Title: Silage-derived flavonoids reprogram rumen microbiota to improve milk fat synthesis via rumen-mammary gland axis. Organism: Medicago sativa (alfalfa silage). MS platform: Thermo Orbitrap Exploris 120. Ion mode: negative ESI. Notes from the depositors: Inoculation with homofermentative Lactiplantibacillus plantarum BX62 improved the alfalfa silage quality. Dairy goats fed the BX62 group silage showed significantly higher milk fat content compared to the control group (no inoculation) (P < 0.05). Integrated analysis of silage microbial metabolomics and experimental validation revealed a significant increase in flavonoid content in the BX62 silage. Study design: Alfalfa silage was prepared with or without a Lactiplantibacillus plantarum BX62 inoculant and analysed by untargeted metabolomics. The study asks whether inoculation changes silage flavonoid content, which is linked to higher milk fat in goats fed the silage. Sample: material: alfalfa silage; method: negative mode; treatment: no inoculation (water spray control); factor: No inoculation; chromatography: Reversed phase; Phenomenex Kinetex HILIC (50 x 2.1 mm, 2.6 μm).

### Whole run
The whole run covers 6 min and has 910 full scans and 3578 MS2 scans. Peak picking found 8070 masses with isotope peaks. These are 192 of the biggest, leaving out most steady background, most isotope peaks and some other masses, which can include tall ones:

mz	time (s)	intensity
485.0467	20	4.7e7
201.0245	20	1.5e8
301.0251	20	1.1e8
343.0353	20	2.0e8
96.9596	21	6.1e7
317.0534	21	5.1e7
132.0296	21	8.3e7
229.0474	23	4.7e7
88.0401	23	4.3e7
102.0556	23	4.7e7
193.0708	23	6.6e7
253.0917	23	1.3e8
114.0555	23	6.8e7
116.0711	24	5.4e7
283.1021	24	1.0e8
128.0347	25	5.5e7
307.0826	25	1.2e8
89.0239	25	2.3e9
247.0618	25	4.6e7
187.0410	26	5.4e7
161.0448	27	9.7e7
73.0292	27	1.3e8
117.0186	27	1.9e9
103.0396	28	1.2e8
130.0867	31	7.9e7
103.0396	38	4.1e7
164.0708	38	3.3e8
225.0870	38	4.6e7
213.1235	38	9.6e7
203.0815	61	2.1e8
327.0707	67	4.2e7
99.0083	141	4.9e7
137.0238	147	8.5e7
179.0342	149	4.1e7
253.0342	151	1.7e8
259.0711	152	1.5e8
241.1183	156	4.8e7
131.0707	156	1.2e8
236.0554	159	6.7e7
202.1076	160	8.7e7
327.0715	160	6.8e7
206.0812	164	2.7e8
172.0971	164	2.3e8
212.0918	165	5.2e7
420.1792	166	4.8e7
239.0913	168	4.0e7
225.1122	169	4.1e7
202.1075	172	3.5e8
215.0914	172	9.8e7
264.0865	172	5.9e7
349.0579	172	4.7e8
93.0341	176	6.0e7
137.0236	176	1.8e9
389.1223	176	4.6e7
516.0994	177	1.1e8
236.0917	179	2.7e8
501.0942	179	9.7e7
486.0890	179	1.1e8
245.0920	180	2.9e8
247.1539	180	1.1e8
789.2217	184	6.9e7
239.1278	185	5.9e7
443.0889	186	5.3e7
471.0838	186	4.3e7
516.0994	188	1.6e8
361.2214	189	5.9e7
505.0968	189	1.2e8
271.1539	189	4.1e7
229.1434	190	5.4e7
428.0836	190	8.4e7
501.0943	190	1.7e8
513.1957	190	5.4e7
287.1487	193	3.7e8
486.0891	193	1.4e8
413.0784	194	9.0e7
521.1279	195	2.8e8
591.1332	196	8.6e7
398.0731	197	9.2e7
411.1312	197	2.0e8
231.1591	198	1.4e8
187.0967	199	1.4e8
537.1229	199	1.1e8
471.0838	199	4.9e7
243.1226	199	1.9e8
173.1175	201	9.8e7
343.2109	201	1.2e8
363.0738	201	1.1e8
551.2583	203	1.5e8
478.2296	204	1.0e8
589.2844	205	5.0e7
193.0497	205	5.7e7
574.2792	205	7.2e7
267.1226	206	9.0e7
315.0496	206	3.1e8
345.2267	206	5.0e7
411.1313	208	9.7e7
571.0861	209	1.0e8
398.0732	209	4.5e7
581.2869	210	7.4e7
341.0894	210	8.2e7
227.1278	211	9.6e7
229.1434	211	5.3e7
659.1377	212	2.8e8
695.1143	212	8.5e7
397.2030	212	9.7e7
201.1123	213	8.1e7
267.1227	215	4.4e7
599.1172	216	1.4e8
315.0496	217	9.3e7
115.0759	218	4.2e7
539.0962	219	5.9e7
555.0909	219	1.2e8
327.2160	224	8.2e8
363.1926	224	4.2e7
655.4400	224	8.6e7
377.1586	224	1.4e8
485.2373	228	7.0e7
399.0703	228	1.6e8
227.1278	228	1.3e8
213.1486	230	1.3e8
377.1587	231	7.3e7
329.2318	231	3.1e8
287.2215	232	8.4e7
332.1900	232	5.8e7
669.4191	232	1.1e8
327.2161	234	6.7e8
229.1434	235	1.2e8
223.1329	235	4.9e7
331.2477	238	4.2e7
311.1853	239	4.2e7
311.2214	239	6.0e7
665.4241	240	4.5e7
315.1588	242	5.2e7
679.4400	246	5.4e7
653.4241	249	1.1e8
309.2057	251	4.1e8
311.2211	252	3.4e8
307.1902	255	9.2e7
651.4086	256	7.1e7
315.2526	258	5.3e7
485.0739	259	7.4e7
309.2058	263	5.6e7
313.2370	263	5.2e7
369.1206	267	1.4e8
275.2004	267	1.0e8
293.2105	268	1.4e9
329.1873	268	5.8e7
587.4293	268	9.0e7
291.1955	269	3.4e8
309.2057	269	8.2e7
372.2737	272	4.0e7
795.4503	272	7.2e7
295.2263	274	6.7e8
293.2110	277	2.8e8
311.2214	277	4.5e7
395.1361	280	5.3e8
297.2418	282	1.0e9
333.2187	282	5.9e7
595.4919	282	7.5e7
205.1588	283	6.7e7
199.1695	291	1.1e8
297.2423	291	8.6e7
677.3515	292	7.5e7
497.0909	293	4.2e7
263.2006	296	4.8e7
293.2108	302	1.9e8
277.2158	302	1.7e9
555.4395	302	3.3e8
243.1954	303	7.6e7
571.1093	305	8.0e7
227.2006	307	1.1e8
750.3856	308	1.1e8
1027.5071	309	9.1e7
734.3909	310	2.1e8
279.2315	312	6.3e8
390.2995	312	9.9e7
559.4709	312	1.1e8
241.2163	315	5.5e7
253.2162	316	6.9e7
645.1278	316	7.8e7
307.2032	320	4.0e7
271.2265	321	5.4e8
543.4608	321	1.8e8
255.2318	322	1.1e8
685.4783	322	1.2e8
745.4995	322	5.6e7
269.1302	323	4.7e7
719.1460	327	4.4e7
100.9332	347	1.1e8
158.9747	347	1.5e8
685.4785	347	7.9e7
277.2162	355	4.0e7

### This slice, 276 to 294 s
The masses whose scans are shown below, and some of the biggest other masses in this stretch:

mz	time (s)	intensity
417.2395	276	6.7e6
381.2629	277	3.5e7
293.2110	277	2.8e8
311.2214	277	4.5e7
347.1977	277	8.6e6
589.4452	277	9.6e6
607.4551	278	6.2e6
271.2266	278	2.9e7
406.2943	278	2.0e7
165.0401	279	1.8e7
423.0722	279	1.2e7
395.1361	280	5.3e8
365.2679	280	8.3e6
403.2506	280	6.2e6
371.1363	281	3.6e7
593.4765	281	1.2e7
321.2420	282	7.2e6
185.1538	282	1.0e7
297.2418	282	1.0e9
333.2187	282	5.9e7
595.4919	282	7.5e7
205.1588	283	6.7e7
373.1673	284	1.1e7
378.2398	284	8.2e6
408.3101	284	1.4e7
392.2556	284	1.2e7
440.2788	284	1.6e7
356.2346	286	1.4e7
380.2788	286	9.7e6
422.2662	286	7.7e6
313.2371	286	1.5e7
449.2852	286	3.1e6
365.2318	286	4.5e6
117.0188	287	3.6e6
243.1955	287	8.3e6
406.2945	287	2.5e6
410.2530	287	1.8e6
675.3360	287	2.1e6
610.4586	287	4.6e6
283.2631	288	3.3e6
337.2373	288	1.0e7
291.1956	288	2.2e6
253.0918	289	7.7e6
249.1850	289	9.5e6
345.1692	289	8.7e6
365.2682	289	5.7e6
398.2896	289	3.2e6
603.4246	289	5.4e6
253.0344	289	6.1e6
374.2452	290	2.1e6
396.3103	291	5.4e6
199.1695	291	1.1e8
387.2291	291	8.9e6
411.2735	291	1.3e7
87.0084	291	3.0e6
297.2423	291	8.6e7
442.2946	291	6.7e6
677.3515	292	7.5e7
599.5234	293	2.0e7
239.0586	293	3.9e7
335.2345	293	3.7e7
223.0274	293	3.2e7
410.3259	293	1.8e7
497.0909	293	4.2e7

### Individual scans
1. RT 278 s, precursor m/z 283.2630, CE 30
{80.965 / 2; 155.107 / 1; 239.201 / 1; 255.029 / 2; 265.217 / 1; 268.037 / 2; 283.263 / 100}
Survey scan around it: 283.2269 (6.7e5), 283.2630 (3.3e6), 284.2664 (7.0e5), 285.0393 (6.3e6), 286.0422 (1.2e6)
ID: Composition C18H35O2-; not identified further.

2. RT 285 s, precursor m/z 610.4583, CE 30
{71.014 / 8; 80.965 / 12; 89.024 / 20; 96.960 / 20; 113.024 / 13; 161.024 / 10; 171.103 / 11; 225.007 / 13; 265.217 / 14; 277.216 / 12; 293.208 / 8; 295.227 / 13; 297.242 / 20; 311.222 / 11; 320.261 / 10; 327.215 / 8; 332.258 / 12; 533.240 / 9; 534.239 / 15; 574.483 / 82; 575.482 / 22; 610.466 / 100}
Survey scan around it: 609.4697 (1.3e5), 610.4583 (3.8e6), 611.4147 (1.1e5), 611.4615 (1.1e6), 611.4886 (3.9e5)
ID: Neutral losses: HCl to 574.483. By mass alone: 113.024 C5H5O3-, 89.024 C3H5O3-. Possible markers: 113.024 (hexuronic acid or hexose fragment), 89.024 (lactate). Formula candidates: C36H65ClNO4-, score 0.34. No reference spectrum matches.

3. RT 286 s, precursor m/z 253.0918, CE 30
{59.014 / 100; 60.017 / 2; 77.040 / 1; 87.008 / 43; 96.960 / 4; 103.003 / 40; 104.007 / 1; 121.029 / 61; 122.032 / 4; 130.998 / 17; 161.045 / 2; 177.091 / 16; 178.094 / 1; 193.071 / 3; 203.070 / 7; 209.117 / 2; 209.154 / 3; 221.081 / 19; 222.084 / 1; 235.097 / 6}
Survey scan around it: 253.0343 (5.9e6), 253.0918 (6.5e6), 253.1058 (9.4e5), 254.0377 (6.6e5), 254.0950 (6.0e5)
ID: Composition C9H17O8-; not identified further. Estimated probability 0.99.
Possible structures for C7H14O6 [M+CH3COO]- (probability):
- Quebrachitol, COC1C(O)C(O)C(O)C(O)C1O 0.10
- Methyl beta-galactoside, COC1OC(CO)C(O)C(O)C1O 0.04
- none of these 0.86
Peaks:
- 59.014 = C2H3O2-
- 87.008 = C3H3O3-
- 103.003 = C3H3O4-
- 121.029 = C7H5O2-
- 130.998 = C4H3O5-

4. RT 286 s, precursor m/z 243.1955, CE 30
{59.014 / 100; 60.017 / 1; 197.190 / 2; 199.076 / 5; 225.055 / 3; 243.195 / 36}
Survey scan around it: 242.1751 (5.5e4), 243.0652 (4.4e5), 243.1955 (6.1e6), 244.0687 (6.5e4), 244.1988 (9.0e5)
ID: Composition C14H27O3-; not identified further. Estimated probability 1.00.
Peaks:
- 59.014 = C2H3O2-
- 243.195 = C14H27O3- precursor

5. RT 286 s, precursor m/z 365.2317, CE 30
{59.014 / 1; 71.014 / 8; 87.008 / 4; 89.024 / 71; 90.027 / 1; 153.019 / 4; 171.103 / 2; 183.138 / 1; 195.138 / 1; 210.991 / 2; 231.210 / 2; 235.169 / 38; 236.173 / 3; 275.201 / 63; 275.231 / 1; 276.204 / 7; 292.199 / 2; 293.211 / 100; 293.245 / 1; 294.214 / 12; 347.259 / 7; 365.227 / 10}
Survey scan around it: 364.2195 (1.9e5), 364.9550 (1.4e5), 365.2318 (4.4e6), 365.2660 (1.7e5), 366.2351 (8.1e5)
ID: Composition C21H33O5-; not identified further. Estimated probability 1.00. Likely class: Fatty Acyls.
Peaks:
- 71.014 = C3H3O2-
- 89.024 = C3H5O3-
- 153.019 = C7H5O4-
- 235.169 = C15H23O2-
- 275.201 = C18H27O2- (C3H6O3 lost)
- 293.211 = C18H29O3- (C3H4O2 lost)

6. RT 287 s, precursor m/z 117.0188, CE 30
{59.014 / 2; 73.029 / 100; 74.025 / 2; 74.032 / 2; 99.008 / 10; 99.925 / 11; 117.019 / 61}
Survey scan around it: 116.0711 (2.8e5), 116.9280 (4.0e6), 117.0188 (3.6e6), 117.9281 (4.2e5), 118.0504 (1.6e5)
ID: C4H5O4-; most likely C4H6O4 as [M-H]-. No structure assigned. Estimated probability 0.97.
Possible structures for C4H6O4 [M-H]- (probability):
- Succinic acid, O=C(O)CCC(=O)O 0.37
- none of these 0.63
Peaks:
- 73.029 = C3H5O2- (CO2 lost)
- 99.008 = C4H3O3- (H2O lost)
- 117.019 = C4H5O4- precursor

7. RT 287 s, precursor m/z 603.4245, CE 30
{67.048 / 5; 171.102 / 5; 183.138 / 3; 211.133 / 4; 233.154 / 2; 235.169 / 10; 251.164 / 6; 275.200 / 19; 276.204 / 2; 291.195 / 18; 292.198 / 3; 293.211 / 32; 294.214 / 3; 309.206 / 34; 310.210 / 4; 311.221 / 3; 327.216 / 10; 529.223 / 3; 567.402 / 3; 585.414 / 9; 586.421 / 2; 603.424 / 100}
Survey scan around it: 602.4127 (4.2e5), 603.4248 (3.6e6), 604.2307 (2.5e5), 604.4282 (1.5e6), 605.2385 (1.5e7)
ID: Composition C36H59O7-; not identified further. Estimated probability 0.93.
Peaks:
- 171.102 = C9H15O3-
- 183.138 = C11H19O2-
- 211.133 = C12H19O3-
- 233.154 = C15H21O2-
- 235.169 = C15H23O2-
- 251.164 = C15H23O3-
- 275.200 = C18H27O2-
- 291.195 = C18H27O3-
- 293.211 = C18H29O3-
- 309.206 = C18H29O4-
- 311.221 = C18H31O4-
- 327.216 = C18H31O5-
- 567.402 = C36H55O5- (2 H2O lost)
- 585.414 = C36H57O6- (H2O lost)
- 603.424 = C36H59O7- precursor

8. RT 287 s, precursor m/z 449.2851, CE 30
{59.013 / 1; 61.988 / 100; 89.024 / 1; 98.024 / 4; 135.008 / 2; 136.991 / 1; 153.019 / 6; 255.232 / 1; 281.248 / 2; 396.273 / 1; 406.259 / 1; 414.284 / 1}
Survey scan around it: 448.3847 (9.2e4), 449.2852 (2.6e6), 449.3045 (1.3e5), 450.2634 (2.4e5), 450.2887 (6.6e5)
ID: Precursor ion composition C21H41N2O8-; no structure assigned.
Peaks:
- 153.019 = C7H5O4-

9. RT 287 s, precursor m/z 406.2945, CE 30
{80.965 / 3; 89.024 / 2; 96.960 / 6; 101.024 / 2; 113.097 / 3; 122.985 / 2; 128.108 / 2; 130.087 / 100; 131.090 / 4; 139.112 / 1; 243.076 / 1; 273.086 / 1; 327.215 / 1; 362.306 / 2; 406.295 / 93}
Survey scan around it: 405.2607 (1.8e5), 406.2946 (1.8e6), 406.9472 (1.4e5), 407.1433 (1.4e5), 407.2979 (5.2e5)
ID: C24H40NO4-; most likely C24H41NO4 as [M-H]-. No structure assigned. Estimated probability 0.97.
Peaks:
- 130.087 = C6H12NO2-
- 406.295 = C24H40NO4- precursor

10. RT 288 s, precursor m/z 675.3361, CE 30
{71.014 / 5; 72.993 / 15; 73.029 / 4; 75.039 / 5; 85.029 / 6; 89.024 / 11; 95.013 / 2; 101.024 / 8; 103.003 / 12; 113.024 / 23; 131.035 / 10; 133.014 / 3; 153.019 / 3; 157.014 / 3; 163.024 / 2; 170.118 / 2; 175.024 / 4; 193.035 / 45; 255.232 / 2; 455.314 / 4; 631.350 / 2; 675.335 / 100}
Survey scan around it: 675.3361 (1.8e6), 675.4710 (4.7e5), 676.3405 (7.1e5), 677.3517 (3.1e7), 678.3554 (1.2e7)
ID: C36H51O12-; most likely C36H52O12 as [M-H]-. No structure assigned. Estimated probability 0.96.
Peaks:
- 71.014 = C3H3O2-
- 72.993 = C2HO3-
- 73.029 = C3H5O2-
- 85.029 = C4H5O2-
- 89.024 = C3H5O3-
- 101.024 = C4H5O3-
- 103.003 = C3H3O4-
- 113.024 = C5H5O3-
- 131.035 = C5H7O4-
- 133.014 = C4H5O5-
- 153.019 = C7H5O4-
- 157.014 = C6H5O5-
- 163.024 = C5H7O6-
- 175.024 = C6H7O6-
- 193.035 = C6H9O7-
- 255.232 = C16H31O2-
- 455.314 = C29H43O4-
- 675.335 = C36H51O12- precursor

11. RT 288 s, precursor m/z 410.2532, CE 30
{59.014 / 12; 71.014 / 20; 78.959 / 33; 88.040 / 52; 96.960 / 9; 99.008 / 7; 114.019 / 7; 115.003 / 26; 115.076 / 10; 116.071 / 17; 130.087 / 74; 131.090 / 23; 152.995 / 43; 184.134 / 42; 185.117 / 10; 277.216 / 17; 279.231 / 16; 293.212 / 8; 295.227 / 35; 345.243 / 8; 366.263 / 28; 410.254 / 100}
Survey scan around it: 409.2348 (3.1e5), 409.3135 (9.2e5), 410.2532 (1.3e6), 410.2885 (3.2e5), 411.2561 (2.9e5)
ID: C22H36NO6-; most likely C22H37NO6 as [M-H]-. No structure assigned. Estimated probability 0.95.
Peaks:
- 59.014 = C2H3O2-
- 71.014 = C3H3O2-
- 88.040 = C3H6NO2-
- 99.008 = C4H3O3-
- 114.019 = C4H4NO3-
- 115.003 = C4H3O4-
- 115.076 = C6H11O2-
- 116.071 = C5H10NO2-
- 130.087 = C6H12NO2-
- 184.134 = C10H18NO2-
- 185.117 = C10H17O3-
- 277.216 = C18H29O2-
- 279.231 = C18H31O2-
- 293.212 = C18H29O3-
- 295.227 = C18H31O3-
- 366.263 = C21H36NO4- (CO2 lost)
- 410.254 = C22H36NO6- precursor

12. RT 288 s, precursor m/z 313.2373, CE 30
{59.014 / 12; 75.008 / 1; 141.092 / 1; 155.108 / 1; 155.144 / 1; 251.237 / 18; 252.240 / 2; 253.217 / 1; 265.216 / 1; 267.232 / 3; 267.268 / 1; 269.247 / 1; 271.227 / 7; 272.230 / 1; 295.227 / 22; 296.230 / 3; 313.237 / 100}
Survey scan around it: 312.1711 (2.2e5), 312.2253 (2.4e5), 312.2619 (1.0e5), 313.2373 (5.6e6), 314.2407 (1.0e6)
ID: Composition C18H33O4-; not identified further. Estimated probability 1.00.
Peaks:
- 59.014 = C2H3O2-
- 75.008 = C2H3O3-
- 141.092 = C8H13O2-
- 155.108 = C9H15O2-
- 155.144 = C10H19O-
- 251.237 = C17H31O- (CH2O3 lost)
- 253.217 = C16H29O2- (C2H4O2 lost)
- 267.232 = C17H31O2- (CH2O2 lost)
- 271.227 = C16H31O3- (C2H2O lost)
- 295.227 = C18H31O3- (H2O lost)
- 313.237 = C18H33O4- precursor

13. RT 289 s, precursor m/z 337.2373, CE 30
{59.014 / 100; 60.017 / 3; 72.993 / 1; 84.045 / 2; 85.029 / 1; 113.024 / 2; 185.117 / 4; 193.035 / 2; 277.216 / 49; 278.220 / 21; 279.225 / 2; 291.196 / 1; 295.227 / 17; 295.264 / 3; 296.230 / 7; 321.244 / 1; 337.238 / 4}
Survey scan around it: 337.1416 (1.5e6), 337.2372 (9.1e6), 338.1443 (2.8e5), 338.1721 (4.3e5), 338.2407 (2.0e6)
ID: Composition C20H33O4-; not identified further. Estimated probability 1.00.
Peaks:
- 59.014 = C2H3O2-
- 185.117 = C10H17O3-
- 277.216 = C18H29O2- (C2H4O2 lost)
- 295.227 = C18H31O3- (C2H2O lost)
- 337.238 = C20H33O4- precursor

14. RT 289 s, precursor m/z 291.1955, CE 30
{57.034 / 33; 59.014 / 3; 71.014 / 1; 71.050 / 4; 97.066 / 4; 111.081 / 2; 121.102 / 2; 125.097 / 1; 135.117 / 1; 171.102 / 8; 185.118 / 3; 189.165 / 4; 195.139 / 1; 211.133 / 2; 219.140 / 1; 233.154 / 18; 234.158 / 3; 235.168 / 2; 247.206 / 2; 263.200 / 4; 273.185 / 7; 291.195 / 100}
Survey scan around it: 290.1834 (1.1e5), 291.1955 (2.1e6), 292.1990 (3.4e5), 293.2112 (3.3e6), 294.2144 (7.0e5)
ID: Comes out with scan 7, which has this ion among its fragments, so it may be a piece formed before the scan. Without that clue: Composition C18H27O3-; not identified further. Estimated probability 1.00.
Peaks:
- 57.034 = C3H5O-
- 59.014 = C2H3O2-
- 71.050 = C4H7O-
- 97.066 = C6H9O-
- 111.081 = C7H11O-
- 121.102 = C9H13-
- 125.097 = C8H13O-
- 135.117 = C10H15-
- 171.102 = C9H15O3-
- 185.118 = C10H17O3-
- 189.165 = C14H21-
- 211.133 = C12H19O3- (C6H8 lost)
- 233.154 = C15H21O2- (C3H6O lost)
- 247.206 = C17H27O- (CO2 lost)
- 263.200 = C17H27O2- (CO lost)
- 273.185 = C18H25O2- (H2O lost)
- 291.195 = C18H27O3- precursor

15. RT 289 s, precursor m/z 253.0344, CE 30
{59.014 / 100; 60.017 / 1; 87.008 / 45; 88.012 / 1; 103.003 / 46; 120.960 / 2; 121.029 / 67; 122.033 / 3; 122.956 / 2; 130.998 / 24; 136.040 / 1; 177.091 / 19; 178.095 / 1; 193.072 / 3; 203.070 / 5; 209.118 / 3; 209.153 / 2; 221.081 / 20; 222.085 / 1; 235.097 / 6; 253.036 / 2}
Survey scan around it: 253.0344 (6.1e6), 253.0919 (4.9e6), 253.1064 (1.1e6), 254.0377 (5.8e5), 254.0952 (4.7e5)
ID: Composition C11H9O7-; not identified further. Estimated probability 1.00. Likely class: Benzene and substituted derivatives.
Peaks:
- 59.014 = C2H3O2-
- 87.008 = C3H3O3-
- 103.003 = C3H3O4-
- 121.029 = C7H5O2-
- 130.998 = C4H3O5-
- 253.036 = C11H9O7- precursor

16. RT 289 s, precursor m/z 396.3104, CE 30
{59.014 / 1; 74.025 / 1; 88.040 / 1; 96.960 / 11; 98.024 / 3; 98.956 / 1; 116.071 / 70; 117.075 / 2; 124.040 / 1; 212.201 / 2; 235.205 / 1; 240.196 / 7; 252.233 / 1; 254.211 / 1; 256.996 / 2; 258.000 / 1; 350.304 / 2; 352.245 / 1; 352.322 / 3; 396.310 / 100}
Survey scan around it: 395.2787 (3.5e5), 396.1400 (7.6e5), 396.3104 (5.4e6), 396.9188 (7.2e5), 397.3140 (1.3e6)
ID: C23H42NO4-; most likely C23H43NO4 as [M-H]-. No structure assigned. Estimated probability 0.99. Likely class: Carboxylic acids and derivatives.
Peaks:
- 98.024 = C4H4NO2-
- 116.071 = C5H10NO2-
- 240.196 = C14H26NO2-
- 396.310 = C23H42NO4- precursor

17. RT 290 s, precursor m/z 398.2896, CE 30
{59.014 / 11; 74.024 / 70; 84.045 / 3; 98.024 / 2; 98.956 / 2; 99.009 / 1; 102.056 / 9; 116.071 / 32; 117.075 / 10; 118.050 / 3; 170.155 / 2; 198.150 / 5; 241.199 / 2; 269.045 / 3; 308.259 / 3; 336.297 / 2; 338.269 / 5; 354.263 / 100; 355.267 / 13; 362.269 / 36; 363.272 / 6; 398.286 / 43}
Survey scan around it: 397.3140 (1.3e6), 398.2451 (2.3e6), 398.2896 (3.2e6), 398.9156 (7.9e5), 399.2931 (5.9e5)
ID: C22H40NO5-; most likely C22H41NO5 as [M-H]-. No structure assigned. Estimated probability 0.99.
Peaks:
- 59.014 = C2H3O2-
- 74.024 = C2H4NO2-
- 102.056 = C4H8NO2-
- 116.071 = C5H10NO2-
- 198.150 = C11H20NO2-
- 338.269 = C20H36NO3- (C2H4O2 lost)
- 354.263 = C20H36NO4- (C2H4O lost)
- 362.269 = C22H36NO3- (2 H2O lost)
- 398.286 = C22H40NO5- precursor

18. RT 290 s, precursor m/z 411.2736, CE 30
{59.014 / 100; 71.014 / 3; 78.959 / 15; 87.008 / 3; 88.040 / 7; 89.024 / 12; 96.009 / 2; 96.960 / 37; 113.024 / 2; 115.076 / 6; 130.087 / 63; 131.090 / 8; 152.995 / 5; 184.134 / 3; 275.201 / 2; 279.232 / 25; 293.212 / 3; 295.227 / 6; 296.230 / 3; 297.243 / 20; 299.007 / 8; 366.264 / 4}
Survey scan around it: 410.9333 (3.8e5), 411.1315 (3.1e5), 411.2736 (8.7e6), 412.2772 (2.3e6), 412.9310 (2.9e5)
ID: Composition C23H39O6-; not identified further. Another ion of the same compound would help confirm this. Estimated probability 0.91.
Peaks:
- 59.014 = C2H3O2-
- 89.024 = C3H5O3-
- 115.076 = C6H11O2-
- 279.232 = C18H31O2-
- 295.227 = C18H31O3-
- 297.243 = C18H33O3-

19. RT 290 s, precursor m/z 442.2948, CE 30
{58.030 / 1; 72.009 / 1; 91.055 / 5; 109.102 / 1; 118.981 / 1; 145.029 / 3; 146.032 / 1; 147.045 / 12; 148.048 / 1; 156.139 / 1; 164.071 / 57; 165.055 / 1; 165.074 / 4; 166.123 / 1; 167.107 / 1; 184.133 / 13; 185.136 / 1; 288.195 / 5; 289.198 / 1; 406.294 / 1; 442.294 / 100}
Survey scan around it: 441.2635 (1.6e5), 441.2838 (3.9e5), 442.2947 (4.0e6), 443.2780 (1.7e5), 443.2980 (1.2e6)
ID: C27H40NO4-; most likely C27H41NO4 as [M-H]-. No structure assigned. Estimated probability 0.96.
Peaks:
- 91.055 = C7H7-
- 145.029 = C9H5O2-
- 147.045 = C9H7O2-
- 164.071 = C9H10NO2-
- 184.133 = C10H18NO2-
- 288.195 = C18H26NO2-
- 442.294 = C27H40NO4- precursor

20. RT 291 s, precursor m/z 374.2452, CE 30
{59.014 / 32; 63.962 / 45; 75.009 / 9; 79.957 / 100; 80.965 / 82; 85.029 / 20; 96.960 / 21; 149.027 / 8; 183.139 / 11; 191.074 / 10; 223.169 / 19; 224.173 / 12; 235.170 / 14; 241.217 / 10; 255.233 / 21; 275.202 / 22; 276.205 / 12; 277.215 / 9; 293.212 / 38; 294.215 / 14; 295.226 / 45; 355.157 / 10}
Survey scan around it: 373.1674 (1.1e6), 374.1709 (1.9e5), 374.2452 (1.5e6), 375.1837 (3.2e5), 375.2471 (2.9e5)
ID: By mass alone: 85.029 C4H5O2-, 75.009 C2H3O3-, 59.014 C2H3O2-. No confident formula. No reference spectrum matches.

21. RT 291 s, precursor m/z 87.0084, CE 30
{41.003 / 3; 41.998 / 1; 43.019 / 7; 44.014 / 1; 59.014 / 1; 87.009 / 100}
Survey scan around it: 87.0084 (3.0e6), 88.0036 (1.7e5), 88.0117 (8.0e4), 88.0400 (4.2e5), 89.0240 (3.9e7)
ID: Composition C3H3O3-; not identified further. Estimated probability 1.00.
Peaks:
- 41.003 = C2HO- (CH2O2 lost)
- 43.019 = C2H3O- (CO2 lost)
- 59.014 = C2H3O2- (CO lost)
- 87.009 = C3H3O3- precursor

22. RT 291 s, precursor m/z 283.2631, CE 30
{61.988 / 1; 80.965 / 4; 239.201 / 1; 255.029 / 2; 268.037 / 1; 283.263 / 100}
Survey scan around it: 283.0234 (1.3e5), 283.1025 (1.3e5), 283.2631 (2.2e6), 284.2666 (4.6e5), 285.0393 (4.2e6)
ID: Best ion formula, uncertain: C18H35O2-. May be an in-source fragment.

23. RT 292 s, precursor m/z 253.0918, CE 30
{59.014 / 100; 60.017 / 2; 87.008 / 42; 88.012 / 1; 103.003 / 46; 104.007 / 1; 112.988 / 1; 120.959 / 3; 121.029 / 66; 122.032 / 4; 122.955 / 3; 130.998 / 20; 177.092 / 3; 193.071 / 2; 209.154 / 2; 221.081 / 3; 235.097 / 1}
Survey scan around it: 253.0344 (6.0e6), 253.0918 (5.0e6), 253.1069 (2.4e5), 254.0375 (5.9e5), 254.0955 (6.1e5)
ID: Composition C9H17O8-; not identified further. Estimated probability 0.99.
Possible structures for C7H14O6 [M+CH3COO]- (probability):
- Quebrachitol, COC1C(O)C(O)C(O)C(O)C1O 0.10
- Methyl beta-galactoside, COC1OC(CO)C(O)C(O)C1O 0.04
- none of these 0.86
Peaks:
- 59.014 = C2H3O2-
- 87.008 = C3H3O3-
- 103.003 = C3H3O4-
- 121.029 = C7H5O2-
- 130.998 = C4H3O5-

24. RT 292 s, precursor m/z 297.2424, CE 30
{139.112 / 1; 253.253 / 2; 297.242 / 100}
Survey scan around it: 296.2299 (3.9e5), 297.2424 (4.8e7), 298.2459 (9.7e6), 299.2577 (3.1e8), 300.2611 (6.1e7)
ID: Composition C18H33O3-; not identified further. This scan alone may not settle the call. Estimated probability 0.98.
Peaks:
- 139.112 = C9H15O-
- 253.253 = C17H33O- (CO2 lost)
- 297.242 = C18H33O3- precursor

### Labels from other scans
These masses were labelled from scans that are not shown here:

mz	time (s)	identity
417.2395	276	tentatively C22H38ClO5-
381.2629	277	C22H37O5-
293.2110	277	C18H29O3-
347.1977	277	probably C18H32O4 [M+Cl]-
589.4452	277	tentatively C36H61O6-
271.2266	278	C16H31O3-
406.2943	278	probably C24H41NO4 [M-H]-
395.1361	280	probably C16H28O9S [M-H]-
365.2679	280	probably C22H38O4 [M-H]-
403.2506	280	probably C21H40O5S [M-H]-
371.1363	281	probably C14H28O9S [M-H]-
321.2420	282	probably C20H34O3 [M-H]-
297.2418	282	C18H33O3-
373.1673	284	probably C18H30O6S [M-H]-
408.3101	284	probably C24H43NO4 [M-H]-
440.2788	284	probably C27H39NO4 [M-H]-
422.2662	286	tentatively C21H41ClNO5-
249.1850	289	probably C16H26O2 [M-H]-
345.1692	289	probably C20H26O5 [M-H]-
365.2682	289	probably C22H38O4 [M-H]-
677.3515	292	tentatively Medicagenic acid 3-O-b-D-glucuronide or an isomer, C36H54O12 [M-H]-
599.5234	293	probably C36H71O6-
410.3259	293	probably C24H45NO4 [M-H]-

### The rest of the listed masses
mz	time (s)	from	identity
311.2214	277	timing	probably [M-H]- of the molecule that gives 347.1977 (C18H32O4)
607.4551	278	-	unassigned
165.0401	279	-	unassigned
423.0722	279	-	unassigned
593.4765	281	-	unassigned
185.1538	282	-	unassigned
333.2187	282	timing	probably [M+Cl]- of the molecule that gives 297.2418 (C18H34O3)
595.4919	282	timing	probably [2M-H]- of the molecule that gives 297.2418 (C18H34O3)
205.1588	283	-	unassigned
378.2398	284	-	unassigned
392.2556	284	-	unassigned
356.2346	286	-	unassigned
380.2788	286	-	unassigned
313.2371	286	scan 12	C18H33O4-
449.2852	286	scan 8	C21H41N2O8-
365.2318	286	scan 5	C21H33O5-
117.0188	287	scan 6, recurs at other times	probably C4H6O4 [M-H]- (perhaps background, or a peak's tail)
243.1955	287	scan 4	C14H27O3-
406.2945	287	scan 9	probably C24H41NO4 [M-H]-
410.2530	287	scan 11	probably C22H37NO6 [M-H]-
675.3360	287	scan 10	probably C36H52O12 [M-H]-
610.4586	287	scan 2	unassigned
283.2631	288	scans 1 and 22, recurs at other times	probably C18H35O2- (perhaps background, or a peak's tail)
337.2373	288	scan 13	C20H33O4-
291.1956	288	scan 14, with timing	C18H27O3-, probably an in-source fragment of the molecule that gives 603.4246 (C36H59O7-)
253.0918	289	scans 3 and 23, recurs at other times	C9H17O8- (perhaps background, or a peak's tail)
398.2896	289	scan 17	probably C22H41NO5 [M-H]-
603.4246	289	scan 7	C36H59O7-
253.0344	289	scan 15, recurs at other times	C11H9O7- (perhaps background, or a peak's tail)
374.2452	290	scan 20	unassigned
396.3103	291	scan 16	probably C23H43NO4 [M-H]-
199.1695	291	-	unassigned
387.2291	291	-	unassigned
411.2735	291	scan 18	probably C23H39O6-
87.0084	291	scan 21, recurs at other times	C3H3O3- (perhaps background, or a peak's tail)
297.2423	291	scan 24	probably C18H33O3-
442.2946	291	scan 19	probably C27H41NO4 [M-H]-
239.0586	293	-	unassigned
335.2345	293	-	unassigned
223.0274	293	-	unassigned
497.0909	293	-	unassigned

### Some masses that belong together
- At 277 s, 2 masses probably come from one molecule, C18H32O4: 347.1977 [M+Cl]- and 311.2214 [M-H]-.
- At 282 s, 3 masses probably come from one molecule, C18H34O3: 297.2418 [M-H]-, 333.2187 [M+Cl]- and 595.4919 [2M-H]-.